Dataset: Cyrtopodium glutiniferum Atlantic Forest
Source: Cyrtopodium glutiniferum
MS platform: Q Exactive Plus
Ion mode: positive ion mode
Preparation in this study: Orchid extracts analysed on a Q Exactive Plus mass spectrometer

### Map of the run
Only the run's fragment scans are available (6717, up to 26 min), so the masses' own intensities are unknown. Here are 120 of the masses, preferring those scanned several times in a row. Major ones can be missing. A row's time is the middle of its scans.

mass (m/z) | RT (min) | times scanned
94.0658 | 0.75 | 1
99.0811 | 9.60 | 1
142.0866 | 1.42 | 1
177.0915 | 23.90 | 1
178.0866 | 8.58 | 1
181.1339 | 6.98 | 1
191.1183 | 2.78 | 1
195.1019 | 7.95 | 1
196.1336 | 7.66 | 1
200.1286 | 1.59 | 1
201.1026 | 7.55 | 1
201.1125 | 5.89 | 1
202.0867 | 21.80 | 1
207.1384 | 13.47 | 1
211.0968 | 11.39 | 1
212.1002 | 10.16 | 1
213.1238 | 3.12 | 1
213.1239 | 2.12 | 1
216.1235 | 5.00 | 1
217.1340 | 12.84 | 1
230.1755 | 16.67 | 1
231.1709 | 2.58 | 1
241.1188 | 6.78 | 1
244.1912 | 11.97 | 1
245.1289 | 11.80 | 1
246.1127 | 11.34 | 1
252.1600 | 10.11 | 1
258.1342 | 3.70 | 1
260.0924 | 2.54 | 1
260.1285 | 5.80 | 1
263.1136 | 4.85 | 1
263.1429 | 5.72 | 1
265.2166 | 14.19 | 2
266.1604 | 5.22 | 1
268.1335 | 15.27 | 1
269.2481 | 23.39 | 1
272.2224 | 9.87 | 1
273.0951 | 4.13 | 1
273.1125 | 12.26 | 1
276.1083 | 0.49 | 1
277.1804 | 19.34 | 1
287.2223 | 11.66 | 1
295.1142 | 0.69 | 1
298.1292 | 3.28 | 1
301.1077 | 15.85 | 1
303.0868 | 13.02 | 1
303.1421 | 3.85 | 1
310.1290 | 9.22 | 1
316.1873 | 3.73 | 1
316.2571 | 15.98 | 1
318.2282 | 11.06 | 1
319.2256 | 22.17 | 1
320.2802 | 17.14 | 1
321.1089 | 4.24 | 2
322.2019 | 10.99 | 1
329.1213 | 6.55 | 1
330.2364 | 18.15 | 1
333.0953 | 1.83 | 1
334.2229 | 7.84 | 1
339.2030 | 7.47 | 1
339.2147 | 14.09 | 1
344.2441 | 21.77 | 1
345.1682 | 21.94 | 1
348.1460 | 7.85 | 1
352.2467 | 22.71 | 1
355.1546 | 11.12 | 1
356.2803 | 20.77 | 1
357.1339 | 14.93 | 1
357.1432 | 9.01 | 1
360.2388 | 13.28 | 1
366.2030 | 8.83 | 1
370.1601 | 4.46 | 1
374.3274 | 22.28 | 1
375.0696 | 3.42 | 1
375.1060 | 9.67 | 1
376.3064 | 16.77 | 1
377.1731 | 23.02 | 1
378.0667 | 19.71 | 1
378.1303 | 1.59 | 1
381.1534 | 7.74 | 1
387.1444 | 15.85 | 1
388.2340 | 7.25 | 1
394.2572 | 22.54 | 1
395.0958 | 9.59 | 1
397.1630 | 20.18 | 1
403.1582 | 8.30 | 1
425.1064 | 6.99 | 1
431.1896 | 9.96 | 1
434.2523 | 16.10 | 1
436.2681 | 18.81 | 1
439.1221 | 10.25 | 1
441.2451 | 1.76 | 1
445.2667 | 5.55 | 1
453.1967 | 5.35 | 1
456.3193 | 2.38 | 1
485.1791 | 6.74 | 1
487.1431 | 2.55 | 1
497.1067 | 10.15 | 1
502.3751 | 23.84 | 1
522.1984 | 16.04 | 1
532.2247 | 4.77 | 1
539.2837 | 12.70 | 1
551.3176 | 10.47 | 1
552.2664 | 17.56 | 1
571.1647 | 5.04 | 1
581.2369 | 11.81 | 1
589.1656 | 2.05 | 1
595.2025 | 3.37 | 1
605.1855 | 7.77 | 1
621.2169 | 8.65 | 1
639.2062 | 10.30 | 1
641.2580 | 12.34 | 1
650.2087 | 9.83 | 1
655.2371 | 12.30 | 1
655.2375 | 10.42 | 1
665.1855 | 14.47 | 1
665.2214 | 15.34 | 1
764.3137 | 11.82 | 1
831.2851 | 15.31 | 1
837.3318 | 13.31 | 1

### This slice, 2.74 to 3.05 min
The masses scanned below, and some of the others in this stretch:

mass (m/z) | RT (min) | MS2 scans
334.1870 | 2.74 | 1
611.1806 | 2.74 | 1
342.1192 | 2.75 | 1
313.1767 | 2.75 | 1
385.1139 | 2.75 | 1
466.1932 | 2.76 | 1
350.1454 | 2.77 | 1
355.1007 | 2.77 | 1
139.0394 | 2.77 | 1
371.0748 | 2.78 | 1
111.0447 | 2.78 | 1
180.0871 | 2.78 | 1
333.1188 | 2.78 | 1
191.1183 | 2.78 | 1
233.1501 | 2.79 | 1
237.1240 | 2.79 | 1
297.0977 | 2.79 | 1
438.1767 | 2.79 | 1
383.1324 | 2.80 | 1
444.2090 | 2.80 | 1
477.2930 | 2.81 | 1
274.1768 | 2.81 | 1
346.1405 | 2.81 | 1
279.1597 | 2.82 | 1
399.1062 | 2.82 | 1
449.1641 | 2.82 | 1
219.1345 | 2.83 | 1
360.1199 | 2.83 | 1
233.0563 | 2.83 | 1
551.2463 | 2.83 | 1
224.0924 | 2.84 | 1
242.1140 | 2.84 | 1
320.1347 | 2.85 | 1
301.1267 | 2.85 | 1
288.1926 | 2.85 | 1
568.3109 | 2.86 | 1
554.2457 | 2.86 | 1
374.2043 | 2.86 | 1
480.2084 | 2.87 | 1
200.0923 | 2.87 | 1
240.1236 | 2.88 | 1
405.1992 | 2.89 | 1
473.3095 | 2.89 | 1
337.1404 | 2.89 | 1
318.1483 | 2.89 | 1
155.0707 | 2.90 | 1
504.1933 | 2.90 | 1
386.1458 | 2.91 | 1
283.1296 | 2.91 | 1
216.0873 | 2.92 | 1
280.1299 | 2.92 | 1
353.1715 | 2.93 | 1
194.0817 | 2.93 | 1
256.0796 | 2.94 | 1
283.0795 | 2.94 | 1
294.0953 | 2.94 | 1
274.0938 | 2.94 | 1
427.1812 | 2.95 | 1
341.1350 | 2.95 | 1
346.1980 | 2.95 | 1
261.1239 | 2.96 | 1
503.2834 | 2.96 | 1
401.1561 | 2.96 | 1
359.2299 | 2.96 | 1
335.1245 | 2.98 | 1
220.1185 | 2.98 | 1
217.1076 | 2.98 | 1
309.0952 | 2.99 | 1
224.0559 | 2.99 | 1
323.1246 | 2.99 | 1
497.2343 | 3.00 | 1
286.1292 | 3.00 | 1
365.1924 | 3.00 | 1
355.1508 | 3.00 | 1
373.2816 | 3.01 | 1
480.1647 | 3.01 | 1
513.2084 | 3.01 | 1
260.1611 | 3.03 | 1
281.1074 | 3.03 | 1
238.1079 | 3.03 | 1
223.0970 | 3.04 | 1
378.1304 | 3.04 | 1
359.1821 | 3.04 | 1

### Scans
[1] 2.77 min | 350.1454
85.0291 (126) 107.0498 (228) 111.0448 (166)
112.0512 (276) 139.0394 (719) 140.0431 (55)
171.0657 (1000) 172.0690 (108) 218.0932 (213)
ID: Likely formula C14H20O9 ([M+NH4]+, ion C14H24NO9+). Class: Organooxygen compounds.
Structure candidates for C14H20O9 [M+NH4]+, most likely first:
Koaburaside, COc1cc(OC2OC(CO)C(O)C(O)C2O)cc(OC)c1O, p=0.23
Leonuriside A, COc1cc(O)cc(OC)c1OC1OC(CO)C(O)C(O)C1O, p=0.10
COc1ccc(O)c(OC2OC(CO)C(O)C(O)C2O)c1OC, p=0.05
none of these, p=0.62
Annotated peaks:
85.0291 C4H5O2+
107.0498 C7H7O+
111.0448 C6H7O2+
139.0394 C7H7O3+
171.0657 C8H11O4+ (loss of C6H13NO5)

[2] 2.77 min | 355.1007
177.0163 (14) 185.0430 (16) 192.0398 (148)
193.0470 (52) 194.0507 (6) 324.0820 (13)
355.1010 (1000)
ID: Elutes with scan 1, and together they fit one molecule, C14H20O9, as [M+NH4]+ there and [M+Na]+ here. Tentatively Leonuriside A, COc1cc(O)cc(OC)c1OC1OC(CO)C(O)C(O)C1O or a related isomer (C14H20O9, [M+Na]+). Class: Organooxygen compounds.
Structure candidates for C14H20O9 [M+Na]+, most likely first:
Leonuriside A, COc1cc(O)cc(OC)c1OC1OC(CO)C(O)C(O)C1O, p=0.32
Koaburaside, COc1cc(OC2OC(CO)C(O)C(O)C2O)cc(OC)c1O, p=0.16
none of these, p=0.52
Annotated peaks:
177.0163 C7H6NaO4+ (loss of C7H14O5)
185.0430 C6H10NaO5+ (loss of C8H10O4)
192.0398 C8H9NaO4+•
355.1010 precursor

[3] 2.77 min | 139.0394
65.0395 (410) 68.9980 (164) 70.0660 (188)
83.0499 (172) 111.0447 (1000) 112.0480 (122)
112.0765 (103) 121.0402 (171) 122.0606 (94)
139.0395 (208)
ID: Precursor loses CO to 111.0447, C2H2O3 to 65.0395. Fragments with one fitting formula: 111.0447 C6H7O2+, 83.0499 C5H7O+. No confident formula. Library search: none.

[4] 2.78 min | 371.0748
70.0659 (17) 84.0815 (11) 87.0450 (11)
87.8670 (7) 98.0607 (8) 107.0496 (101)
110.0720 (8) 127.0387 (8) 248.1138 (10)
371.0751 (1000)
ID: Comes out with scan 2, and the two masses fit one molecule, C14H20O9, as [M+Na]+ there and [M+K]+ here. From this scan alone: Fragments with one fitting formula: 110.0720 C5H8N3+, 107.0496 C7H7O+, 98.0607 C5H8NO+, 87.0450 C4H7O2+, 84.0815 C5H10N+, 70.0659 C4H8N+. Commonly read as 70.0659 (proline immonium), though other structures fit. No confident formula. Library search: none.

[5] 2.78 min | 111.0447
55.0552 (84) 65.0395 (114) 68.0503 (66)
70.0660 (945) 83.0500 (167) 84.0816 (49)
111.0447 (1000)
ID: Precursor loses CO to 83.0500, CH2O2 to 65.0395. Fragments with one fitting formula: 83.0500 C5H7O+. No confident formula. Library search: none.

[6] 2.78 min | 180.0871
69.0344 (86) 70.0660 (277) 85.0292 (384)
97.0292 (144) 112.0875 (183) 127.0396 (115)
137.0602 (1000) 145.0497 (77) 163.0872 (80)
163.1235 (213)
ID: Tentative composition C6H14NO5+. Much of the strong signal is not assigned to this ion.

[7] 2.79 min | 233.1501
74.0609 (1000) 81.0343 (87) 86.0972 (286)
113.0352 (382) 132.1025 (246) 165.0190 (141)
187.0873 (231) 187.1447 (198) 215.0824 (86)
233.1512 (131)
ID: Likely formula C10H20N2O4 ([M+H]+, ion C10H21N2O4+). Class: Carboxylic acids and derivatives.
Annotated peaks:
74.0609 C3H8NO+ (loss of C7H13NO3)
81.0343 C5H5O+
86.0972 C5H12N+ (loss of C5H9NO4)
113.0352 C4H5N2O2+
132.1025 C6H14NO2+ (loss of C4H7NO2)
187.1447 C9H19N2O2+ (loss of CH2O2)
233.1512 precursor

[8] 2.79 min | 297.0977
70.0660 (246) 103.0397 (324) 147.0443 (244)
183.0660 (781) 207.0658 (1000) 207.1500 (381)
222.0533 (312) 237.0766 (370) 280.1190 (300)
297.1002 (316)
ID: Precursor loses C2H4O2 to 237.0766. Fragments with one fitting formula: 103.0397 C4H7O3+, 70.0660 C4H8N+. Commonly read as 70.0660 (proline immonium), though other structures fit. No confident formula. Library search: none.

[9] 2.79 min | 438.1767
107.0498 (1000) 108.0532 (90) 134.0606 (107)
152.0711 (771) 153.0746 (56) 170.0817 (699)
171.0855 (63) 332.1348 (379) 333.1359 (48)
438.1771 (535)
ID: Tentative composition C21H28NO9+.
Annotated peaks:
107.0498 C7H7O+
134.0606 C8H8NO+
152.0711 C8H10NO2+
170.0817 C8H12NO3+
438.1771 precursor

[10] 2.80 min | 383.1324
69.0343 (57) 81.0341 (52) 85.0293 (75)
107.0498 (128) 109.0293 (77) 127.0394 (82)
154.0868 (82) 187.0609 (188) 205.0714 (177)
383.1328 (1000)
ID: Fragments with one fitting formula: 154.0868 C8H12NO2+, 127.0394 C6H7O3+, 109.0293 C6H5O2+, 107.0498 C7H7O+, 85.0293 C4H5O2+, 81.0341 C5H5O+, 69.0343 C4H5O+. No confident formula. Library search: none.

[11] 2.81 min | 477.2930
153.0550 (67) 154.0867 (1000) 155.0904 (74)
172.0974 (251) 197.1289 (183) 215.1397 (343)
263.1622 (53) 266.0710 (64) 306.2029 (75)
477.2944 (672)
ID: Fragments with one fitting formula: 172.0974 C8H14NO3+, 154.0867 C8H12NO2+. No confident formula. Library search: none.

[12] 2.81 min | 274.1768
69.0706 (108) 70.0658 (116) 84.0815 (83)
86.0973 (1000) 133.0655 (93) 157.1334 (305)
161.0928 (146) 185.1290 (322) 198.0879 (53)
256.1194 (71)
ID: Likely formula C12H23N3O4 ([M+H]+, ion C12H24N3O4+).
Structure candidates for C12H23N3O4 [M+H]+, most likely first:
Ile-Ala-Ala, CCC(C)C(N)C(=O)NC(C)C(=O)NC(C)C(=O)O, p=0.29
Leu-Ala-Ala, CC(C)CC(N)C(=O)NC(C)C(=O)NC(C)C(=O)O, p=0.16
Ala-Leu-Ala, CC(C)CC(NC(=O)C(C)N)C(=O)NC(C)C(=O)O, p=0.05
Ala-Ile-Ala, CCC(C)C(NC(=O)C(C)N)C(=O)NC(C)C(=O)O, p=0.04
none of these, p=0.46
Annotated peaks:
69.0706 C5H9+
70.0658 C4H8N+
84.0815 C5H10N+ (loss of C7H14N2O4)
86.0973 C5H12N+ (loss of C7H12N2O4)
133.0655 C9H9O+
161.0928 C6H13N2O3+ (loss of C6H11NO)
185.1290 C9H17N2O2+ (loss of C3H7NO2)

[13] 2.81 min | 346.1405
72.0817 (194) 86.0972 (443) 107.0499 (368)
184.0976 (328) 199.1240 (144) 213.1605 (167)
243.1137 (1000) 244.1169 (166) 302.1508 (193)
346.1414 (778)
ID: Precursor loses CO2 to 302.1508. Ranked ion formulas (unconfirmed): C17H20N3O5+, score 0.59. The first would be C17H19N3O5 as [M+H]+. Assuming C17H20N3O5+: fragments: 302.1508 C16H20N3O3+, 243.1137 C14H15N2O2+, 199.1240 C13H15N2+, 184.0976 C9H14NO3+, 107.0499 C7H7O+, 86.0972 C5H12N+, 72.0817 C4H10N+. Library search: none.

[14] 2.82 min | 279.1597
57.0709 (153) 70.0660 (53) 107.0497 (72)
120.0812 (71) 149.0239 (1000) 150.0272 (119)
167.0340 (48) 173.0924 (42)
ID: Likely formula C16H22O4 ([M+H]+, ion C16H23O4+). Class: Benzene and substituted derivatives.
Annotated peaks:
57.0709 C4H9+
107.0497 C7H7O+ (loss of C9H16O3)
149.0239 C8H5O3+ (loss of C8H18O)
167.0340 C8H7O4+ (loss of C8H16)

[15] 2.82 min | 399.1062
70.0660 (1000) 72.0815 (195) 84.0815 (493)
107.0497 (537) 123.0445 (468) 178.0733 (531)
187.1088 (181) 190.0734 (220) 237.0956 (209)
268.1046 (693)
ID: Fragments with one fitting formula: 123.0445 C7H7O2+, 107.0497 C7H7O+, 84.0815 C5H10N+, 72.0815 C4H10N+, 70.0660 C4H8N+. Commonly read as 84.0815 (lysine or pipecolate immonium), 70.0660 (proline immonium), though other structures fit. No confident formula. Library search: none.

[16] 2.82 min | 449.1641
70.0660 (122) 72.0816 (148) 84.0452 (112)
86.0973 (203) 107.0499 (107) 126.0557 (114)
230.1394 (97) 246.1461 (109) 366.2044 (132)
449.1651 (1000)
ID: Fragments with one fitting formula: 126.0557 C6H8NO2+, 107.0499 C7H7O+, 86.0973 C5H12N+, 84.0452 C4H6NO+, 72.0816 C4H10N+, 70.0660 C4H8N+. Commonly read as 86.0973 (leucine or isoleucine immonium), 84.0452 (glutamate or glutamine fragment), 70.0660 (proline immonium), though other structures fit. No confident formula. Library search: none.

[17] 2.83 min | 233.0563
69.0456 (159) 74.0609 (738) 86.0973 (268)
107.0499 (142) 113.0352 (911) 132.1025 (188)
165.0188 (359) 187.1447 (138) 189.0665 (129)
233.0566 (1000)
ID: Tentative composition C11H9N2O4+.
Annotated peaks:
69.0456 C3H5N2+ (loss of C8H4O4)
107.0499 C7H7O+ (loss of C4H2N2O3)
113.0352 C4H5N2O2+ (loss of C7H4O2)
165.0188 C8H5O4+ (loss of C3H4N2)
189.0665 C10H9N2O2+ (loss of CO2)
233.0566 precursor

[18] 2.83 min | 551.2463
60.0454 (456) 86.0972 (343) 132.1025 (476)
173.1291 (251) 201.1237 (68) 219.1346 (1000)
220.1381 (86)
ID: Fragments with one fitting formula: 173.1291 C8H17N2O2+, 132.1025 C6H14NO2+, 86.0972 C5H12N+. Commonly read as 86.0972 (leucine or isoleucine immonium), though other structures fit. No confident formula. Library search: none.

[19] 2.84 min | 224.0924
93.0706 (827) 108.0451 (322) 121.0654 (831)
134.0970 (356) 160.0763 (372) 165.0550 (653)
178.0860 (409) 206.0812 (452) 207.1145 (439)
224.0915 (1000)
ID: Precursor loses CH2O2 + H2O to 160.0763. Fragments with one fitting formula: 160.0763 C10H10NO+, 134.0970 C9H12N+, 121.0654 C8H9O+, 108.0451 C6H6NO+, 93.0706 C7H9+. No confident formula. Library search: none.

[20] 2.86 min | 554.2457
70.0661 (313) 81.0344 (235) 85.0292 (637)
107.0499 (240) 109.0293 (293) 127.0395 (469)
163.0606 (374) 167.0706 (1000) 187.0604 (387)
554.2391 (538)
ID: Fragments with one fitting formula: 127.0395 C6H7O3+, 109.0293 C6H5O2+, 107.0499 C7H7O+, 85.0292 C4H5O2+, 81.0344 C5H5O+. No confident formula. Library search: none.

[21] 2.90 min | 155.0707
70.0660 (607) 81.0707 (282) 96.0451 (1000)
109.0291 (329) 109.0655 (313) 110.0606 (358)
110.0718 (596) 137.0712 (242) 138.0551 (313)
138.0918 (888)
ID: Precursor loses CH2O2 to 109.0655, C2H6O to 109.0291, C2H2O3 to 81.0707. Fragments with one fitting formula: 110.0718 C5H8N3+, 110.0606 C6H8NO+, 109.0655 C7H9O+, 109.0291 C6H5O2+, 96.0451 C5H6NO+, 81.0707 C6H9+. Commonly read as 110.0718 (histidine immonium), though other structures fit. No confident formula. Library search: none.

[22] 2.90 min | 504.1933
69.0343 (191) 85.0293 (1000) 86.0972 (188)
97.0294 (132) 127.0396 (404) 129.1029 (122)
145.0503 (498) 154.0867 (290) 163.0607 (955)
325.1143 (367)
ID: Tentative composition C18H34NO15+.
Annotated peaks:
69.0343 C4H5O+
85.0293 C4H5O2+
97.0294 C5H5O2+
127.0396 C6H7O3+
145.0503 C6H9O4+
154.0867 C8H12NO2+
163.0607 C6H11O5+
325.1143 C12H21O10+ (loss of C6H13NO5)

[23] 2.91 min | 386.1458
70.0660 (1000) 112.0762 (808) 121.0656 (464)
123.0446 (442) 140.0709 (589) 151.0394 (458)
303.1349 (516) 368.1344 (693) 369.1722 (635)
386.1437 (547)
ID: Fragments with one fitting formula: 151.0394 C8H7O3+, 123.0446 C7H7O2+, 121.0656 C8H9O+, 112.0762 C6H10NO+, 70.0660 C4H8N+. Commonly read as 70.0660 (proline immonium), though other structures fit. No confident formula. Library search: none.

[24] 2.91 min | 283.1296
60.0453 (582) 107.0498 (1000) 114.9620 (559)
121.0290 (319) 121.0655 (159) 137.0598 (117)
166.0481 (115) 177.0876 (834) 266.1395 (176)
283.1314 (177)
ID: Likely formula C13H18N2O5 ([M+H]+, ion C13H19N2O5+). Class: Carboxylic acids and derivatives.
Annotated peaks:
60.0453 C2H6NO+
107.0498 C7H7O+ (loss of C6H12N2O4)
121.0290 C7H5O2+ (loss of C6H14N2O3)
121.0655 C8H9O+ (loss of C5H10N2O4)
137.0598 C8H9O2+ (loss of C5H10N2O3)
177.0876 C6H13N2O4+ (loss of C7H6O)
283.1314 precursor

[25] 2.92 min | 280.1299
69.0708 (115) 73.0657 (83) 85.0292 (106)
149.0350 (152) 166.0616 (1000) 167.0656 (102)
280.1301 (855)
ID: Likely formula C13H18N3O4 ([M]+, ion C13H18N3O4+).
Structure candidates for C13H18N3O4 [M]+, most likely first:
NC(=O)c1cc(C(N)=O)c[n+](CCCCCC(=O)O)c1 (in silico), p=0.15
none of these, p=0.85
Annotated peaks:
69.0708 C5H9+
73.0657 C4H9O+
85.0292 C4H5O2+ (loss of C9H13N3O2)
149.0350 C7H5N2O2+ (loss of C6H13NO2)
166.0616 C7H8N3O2+ (loss of C6H10O2)
280.1301 precursor

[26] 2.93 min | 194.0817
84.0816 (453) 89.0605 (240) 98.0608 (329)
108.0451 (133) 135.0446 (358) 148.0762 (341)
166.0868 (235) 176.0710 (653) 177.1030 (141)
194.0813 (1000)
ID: Likely formula C10H11NO3 ([M+H]+, ion C10H12NO3+).
Annotated peaks:
89.0605 C4H9O2+ (loss of C6H3NO)
98.0608 C5H8NO+ (loss of C5H4O2)
108.0451 C6H6NO+ (loss of C4H6O2)
135.0446 C8H7O2+ (loss of C2H5NO)
148.0762 C9H10NO+ (loss of CH2O2)
166.0868 C9H12NO2+ (loss of CO)
176.0710 C10H10NO2+ (loss of H2O)
194.0813 precursor

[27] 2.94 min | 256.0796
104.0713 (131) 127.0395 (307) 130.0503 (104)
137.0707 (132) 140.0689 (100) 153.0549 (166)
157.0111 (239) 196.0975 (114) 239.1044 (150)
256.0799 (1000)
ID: Tentatively CC(C)C(NC(=O)CC(O)C(=O)O)C(=O)O or a related isomer (C9H15NO6, [M+Na]+). Class: Carboxylic acids and derivatives. Another ion of the same compound would help confirm this.
Annotated peaks:
104.0713 C4H10NO2+ (loss of C5H5NaO4)
127.0395 C6H7O3+ (loss of C3H8NNaO3)
130.0503 C5H8NO3+ (loss of C4H7NaO3)
140.0689 C5H11NNaO2+ (loss of C4H4O4)
153.0549 C8H9O3+
157.0111 C4H6NaO5+ (loss of C5H9NO)
256.0799 precursor

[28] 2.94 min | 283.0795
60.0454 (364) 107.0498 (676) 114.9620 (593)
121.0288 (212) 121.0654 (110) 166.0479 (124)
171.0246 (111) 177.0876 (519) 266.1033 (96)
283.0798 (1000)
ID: Fragments with one fitting formula: 121.0654 C8H9O+, 121.0288 C7H5O2+, 107.0498 C7H7O+. No confident formula. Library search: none.

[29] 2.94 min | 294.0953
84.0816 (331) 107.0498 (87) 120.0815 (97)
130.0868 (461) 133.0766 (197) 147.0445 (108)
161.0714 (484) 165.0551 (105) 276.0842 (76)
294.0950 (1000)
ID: Tentative composition C12H17NNaO6+. Another ion of the same compound would help confirm this.
Annotated peaks:
84.0816 C5H10N+
107.0498 C7H7O+ (loss of C5H10NNaO5)
120.0815 C8H10N+ (loss of C4H7NaO6)
130.0868 C6H12NO2+ (loss of C6H5NaO4)
147.0445 C9H7O2+
165.0551 C9H9O3+ (loss of C3H8NNaO3)
294.0950 precursor

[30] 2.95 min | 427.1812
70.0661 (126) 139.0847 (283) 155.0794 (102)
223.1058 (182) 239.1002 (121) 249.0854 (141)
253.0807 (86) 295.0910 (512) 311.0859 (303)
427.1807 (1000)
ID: Tentatively CC(=O)NCCCNC(=O)CC(O)(CC(=O)NCCCN(O)C(C)=O)C(=O)O or a related isomer (C16H28N4O8, [M+Na]+).
Structure candidates for C16H28N4O8 [M+Na]+, most likely first:
CC(=O)NCCCNC(=O)CC(O)(CC(=O)NCCCN(O)C(C)=O)C(=O)O, p=0.27
none of these, p=0.73
Annotated peaks:
70.0661 C4H8N+
139.0847 C5H12N2NaO+
155.0794 C5H12N2NaO2+
239.1002 C6H15N4O6+ (loss of C10H13NaO2)
249.0854 C10H14N2NaO4+ (loss of C6H14N2O4)
253.0807 C9H14N2NaO5+ (loss of C7H14N2O3)
311.0859 C11H16N2NaO7+ (loss of C5H12N2O)
427.1807 precursor

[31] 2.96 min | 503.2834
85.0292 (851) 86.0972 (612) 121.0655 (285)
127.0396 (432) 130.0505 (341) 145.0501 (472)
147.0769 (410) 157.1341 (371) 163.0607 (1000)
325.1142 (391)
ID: Fragments with one fitting formula: 157.1341 C8H17N2O+, 147.0769 C5H11N2O3+, 145.0501 C6H9O4+, 130.0505 C5H8NO3+, 127.0396 C6H7O3+, 121.0655 C8H9O+, 86.0972 C5H12N+, 85.0292 C4H5O2+. Commonly read as 86.0972 (leucine or isoleucine immonium), though other structures fit. No confident formula. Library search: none.

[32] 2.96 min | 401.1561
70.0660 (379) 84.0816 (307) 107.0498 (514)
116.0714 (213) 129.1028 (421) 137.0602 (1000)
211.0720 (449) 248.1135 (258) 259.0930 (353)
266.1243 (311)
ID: Fragments with one fitting formula: 129.1028 C6H13N2O+, 116.0714 C5H10NO2+, 107.0498 C7H7O+, 84.0816 C5H10N+, 70.0660 C4H8N+. Commonly read as 84.0816 (lysine or pipecolate immonium), 70.0660 (proline immonium), though other structures fit. No confident formula. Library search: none.

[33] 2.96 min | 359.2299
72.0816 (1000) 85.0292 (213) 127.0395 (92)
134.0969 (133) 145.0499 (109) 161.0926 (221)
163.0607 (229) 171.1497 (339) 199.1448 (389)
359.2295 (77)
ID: Tentatively CC(NC(=O)C(C)NC(=O)C(NC(=O)C(N)C(C)C)C(C)C)C(=O)O or a related isomer (C16H30N4O5, [M+H]+). Class: Polypeptides.
Annotated peaks:
72.0816 C4H10N+
85.0292 C4H5O2+
127.0395 C6H7O3+
134.0969 C9H12N+
145.0499 C6H9O4+
161.0926 C6H13N2O3+ (loss of C10H18N2O2)
163.0607 C6H11O5+ (loss of C10H20N4)
171.1497 C9H19N2O+ (loss of C7H12N2O4)
199.1448 C10H19N2O2+ (loss of C6H12N2O3)
359.2295 precursor

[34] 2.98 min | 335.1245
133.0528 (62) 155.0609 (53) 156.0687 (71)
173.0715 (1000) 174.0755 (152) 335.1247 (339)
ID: Tentatively OCC1OC(ON=Cc2ccnc3ccccc23)C(O)C(O)C1O or a related isomer (C16H18N2O6, [M+H]+).
Structure candidates for C16H18N2O6 [M+H]+, most likely first:
OCC1OC(ON=Cc2ccnc3ccccc23)C(O)C(O)C1O, p=0.28
OCC1OC(ON=Cc2ccc3ccccc3n2)C(O)C(O)C1O, p=0.05
none of these, p=0.67
Annotated peaks:
155.0609 C10H7N2+ (loss of C6H12O6)
173.0715 C10H9N2O+ (loss of C6H10O5)
335.1247 precursor

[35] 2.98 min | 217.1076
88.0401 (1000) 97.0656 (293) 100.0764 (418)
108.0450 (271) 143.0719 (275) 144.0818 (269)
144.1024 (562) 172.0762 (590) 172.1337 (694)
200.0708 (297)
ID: Fragments with one fitting formula: 144.1024 C7H14NO2+, 144.0818 C10H10N+, 108.0450 C6H6NO+, 100.0764 C5H10NO+, 97.0656 C6H9O+. No confident formula. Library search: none.

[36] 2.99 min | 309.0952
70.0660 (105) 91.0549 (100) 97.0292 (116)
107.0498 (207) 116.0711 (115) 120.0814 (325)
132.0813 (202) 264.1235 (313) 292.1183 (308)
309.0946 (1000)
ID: Fragments with one fitting formula: 132.0813 C9H10N+, 120.0814 C8H10N+, 116.0711 C5H10NO2+, 107.0498 C7H7O+, 97.0292 C5H5O2+, 91.0549 C7H7+. Commonly read as 120.0814 (phenylalanine immonium), 91.0549 (benzyl or tropylium), though other structures fit. No confident formula. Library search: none.

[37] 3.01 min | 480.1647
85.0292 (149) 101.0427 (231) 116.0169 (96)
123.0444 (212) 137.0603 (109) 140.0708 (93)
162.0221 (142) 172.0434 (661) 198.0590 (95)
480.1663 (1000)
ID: Fragments with one fitting formula: 123.0444 C7H7O2+, 85.0292 C4H5O2+. No confident formula. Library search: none.

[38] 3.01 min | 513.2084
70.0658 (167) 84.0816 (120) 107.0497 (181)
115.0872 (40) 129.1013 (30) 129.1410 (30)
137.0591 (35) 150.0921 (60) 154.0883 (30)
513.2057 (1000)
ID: Fragments with one fitting formula: 150.0921 C9H12NO+, 115.0872 C5H11N2O+, 107.0497 C7H7O+, 84.0816 C5H10N+, 70.0658 C4H8N+. Commonly read as 84.0816 (lysine or pipecolate immonium), 70.0658 (proline immonium), though other structures fit. No confident formula. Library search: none.

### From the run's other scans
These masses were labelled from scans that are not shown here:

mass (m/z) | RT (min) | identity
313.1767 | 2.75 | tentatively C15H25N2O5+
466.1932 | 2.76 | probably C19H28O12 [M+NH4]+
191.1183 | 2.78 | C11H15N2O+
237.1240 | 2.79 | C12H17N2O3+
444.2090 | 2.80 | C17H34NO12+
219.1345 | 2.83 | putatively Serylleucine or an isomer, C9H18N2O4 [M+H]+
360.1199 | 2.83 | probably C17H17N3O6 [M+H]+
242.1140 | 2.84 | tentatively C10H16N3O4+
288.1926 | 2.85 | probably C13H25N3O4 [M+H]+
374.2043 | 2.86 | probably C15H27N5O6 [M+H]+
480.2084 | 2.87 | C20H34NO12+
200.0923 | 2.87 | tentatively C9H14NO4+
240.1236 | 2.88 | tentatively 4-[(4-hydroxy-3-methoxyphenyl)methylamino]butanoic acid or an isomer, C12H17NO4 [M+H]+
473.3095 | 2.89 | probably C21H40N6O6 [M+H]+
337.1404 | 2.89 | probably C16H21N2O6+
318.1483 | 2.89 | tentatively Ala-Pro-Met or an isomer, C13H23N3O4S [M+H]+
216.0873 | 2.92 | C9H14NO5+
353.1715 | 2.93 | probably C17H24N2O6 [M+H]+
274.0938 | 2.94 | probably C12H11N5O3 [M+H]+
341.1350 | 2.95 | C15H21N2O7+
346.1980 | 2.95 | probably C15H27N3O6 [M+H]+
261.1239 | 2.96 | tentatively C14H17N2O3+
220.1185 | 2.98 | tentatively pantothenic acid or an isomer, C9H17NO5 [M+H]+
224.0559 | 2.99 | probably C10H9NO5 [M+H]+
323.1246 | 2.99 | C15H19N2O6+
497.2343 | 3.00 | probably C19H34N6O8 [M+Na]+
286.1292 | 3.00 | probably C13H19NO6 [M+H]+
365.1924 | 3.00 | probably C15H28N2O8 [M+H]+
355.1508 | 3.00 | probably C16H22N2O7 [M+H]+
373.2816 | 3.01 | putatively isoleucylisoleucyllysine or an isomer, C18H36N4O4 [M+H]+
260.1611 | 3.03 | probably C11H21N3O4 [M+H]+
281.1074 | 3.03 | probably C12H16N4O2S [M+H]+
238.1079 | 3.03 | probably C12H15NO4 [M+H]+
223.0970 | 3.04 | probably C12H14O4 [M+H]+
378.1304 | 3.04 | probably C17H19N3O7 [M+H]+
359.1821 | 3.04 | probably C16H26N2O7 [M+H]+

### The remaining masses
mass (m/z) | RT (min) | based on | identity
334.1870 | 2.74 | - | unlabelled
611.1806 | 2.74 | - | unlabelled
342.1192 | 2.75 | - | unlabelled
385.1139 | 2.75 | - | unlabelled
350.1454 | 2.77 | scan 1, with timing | probably [M+NH4]+ of the molecule that gives 355.1007 (tentatively Leonuriside A or an isomer)
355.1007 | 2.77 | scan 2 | tentatively Leonuriside A or an isomer, C14H20O9 [M+Na]+
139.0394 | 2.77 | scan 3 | unlabelled
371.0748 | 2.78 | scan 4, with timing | probably [M+K]+ of the molecule that gives 355.1007 (tentatively Leonuriside A or an isomer)
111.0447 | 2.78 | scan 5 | unlabelled
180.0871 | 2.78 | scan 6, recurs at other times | tentatively C6H14NO5+ (the spectrum may be mixed) (perhaps background, or a peak's tail)
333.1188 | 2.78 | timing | probably [M+H]+ of the molecule that gives 355.1007 (tentatively Leonuriside A or an isomer)
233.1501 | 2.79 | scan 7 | probably C10H20N2O4 [M+H]+
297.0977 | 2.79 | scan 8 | unlabelled
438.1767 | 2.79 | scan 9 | tentatively C21H28NO9+
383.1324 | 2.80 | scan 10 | unlabelled
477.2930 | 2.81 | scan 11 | unlabelled
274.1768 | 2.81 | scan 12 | probably C12H23N3O4 [M+H]+
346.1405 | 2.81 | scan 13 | unlabelled
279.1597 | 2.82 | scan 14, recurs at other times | probably C16H22O4 [M+H]+ (perhaps background, or a peak's tail)
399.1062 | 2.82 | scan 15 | unlabelled
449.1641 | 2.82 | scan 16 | unlabelled
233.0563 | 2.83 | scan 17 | tentatively C11H9N2O4+
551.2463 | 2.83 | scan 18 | unlabelled
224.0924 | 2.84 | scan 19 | unlabelled
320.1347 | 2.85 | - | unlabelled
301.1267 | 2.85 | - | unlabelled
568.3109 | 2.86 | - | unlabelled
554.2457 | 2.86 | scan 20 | unlabelled
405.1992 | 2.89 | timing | probably [M+H]+ of the molecule that gives 427.1812 (C16H28N4O8)
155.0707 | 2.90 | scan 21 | unlabelled
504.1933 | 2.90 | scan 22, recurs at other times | tentatively C18H34NO15+ (perhaps background, or a peak's tail)
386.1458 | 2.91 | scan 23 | unlabelled
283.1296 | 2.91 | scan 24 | probably C13H18N2O5 [M+H]+
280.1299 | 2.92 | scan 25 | probably C13H18N3O4 [M]+
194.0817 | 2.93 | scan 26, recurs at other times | probably C10H11NO3 [M+H]+ (perhaps background, or a peak's tail)
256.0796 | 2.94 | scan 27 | tentatively CC(C)C(NC(=O)CC(O)C(=O)O)C(=O)O or an isomer, C9H15NO6 [M+Na]+
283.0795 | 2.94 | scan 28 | unlabelled
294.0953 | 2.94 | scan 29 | tentatively C12H17NNaO6+
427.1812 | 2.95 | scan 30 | tentatively CC(=O)NCCCNC(=O)CC(O)(CC(=O)NCCCN(O)C(C)=O)C(=O)O or an isomer, C16H28N4O8 [M+Na]+
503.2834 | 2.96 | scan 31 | unlabelled
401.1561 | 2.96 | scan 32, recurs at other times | unlabelled (perhaps background, or a peak's tail)
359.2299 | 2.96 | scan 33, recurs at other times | tentatively CC(NC(=O)C(C)NC(=O)C(NC(=O)C(N)C(C)C)C(C)C)C(=O)O or an isomer, C16H30N4O5 [M+H]+ (perhaps background, or a peak's tail)
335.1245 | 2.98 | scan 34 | tentatively OCC1OC(ON=Cc2ccnc3ccccc23)C(O)C(O)C1O or an isomer, C16H18N2O6 [M+H]+
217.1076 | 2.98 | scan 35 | unlabelled
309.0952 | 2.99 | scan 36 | unlabelled
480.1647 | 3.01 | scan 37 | unlabelled
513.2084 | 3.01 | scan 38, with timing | probably [M+K]+ of the molecule that gives 497.2343 (C19H34N6O8)

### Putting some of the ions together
- At 2.77 min, 4 masses probably come from one molecule, tentatively Leonuriside A or an isomer (C14H20O9): 355.1007 [M+Na]+, 333.1188 [M+H]+, 350.1454 [M+NH4]+ and 371.0748 [M+K]+.
- At 2.95 min, 2 masses probably come from one molecule, tentatively CC(=O)NCCCNC(=O)CC(O)(CC(=O)NCCCN(O)C(C)=O)C(=O)O or an isomer (C16H28N4O8): 427.1812 [M+Na]+ and 405.1992 [M+H]+.
- At 3.00 min, 2 masses probably come from one molecule, C19H34N6O8: 497.2343 [M+Na]+ and 513.2084 [M+K]+.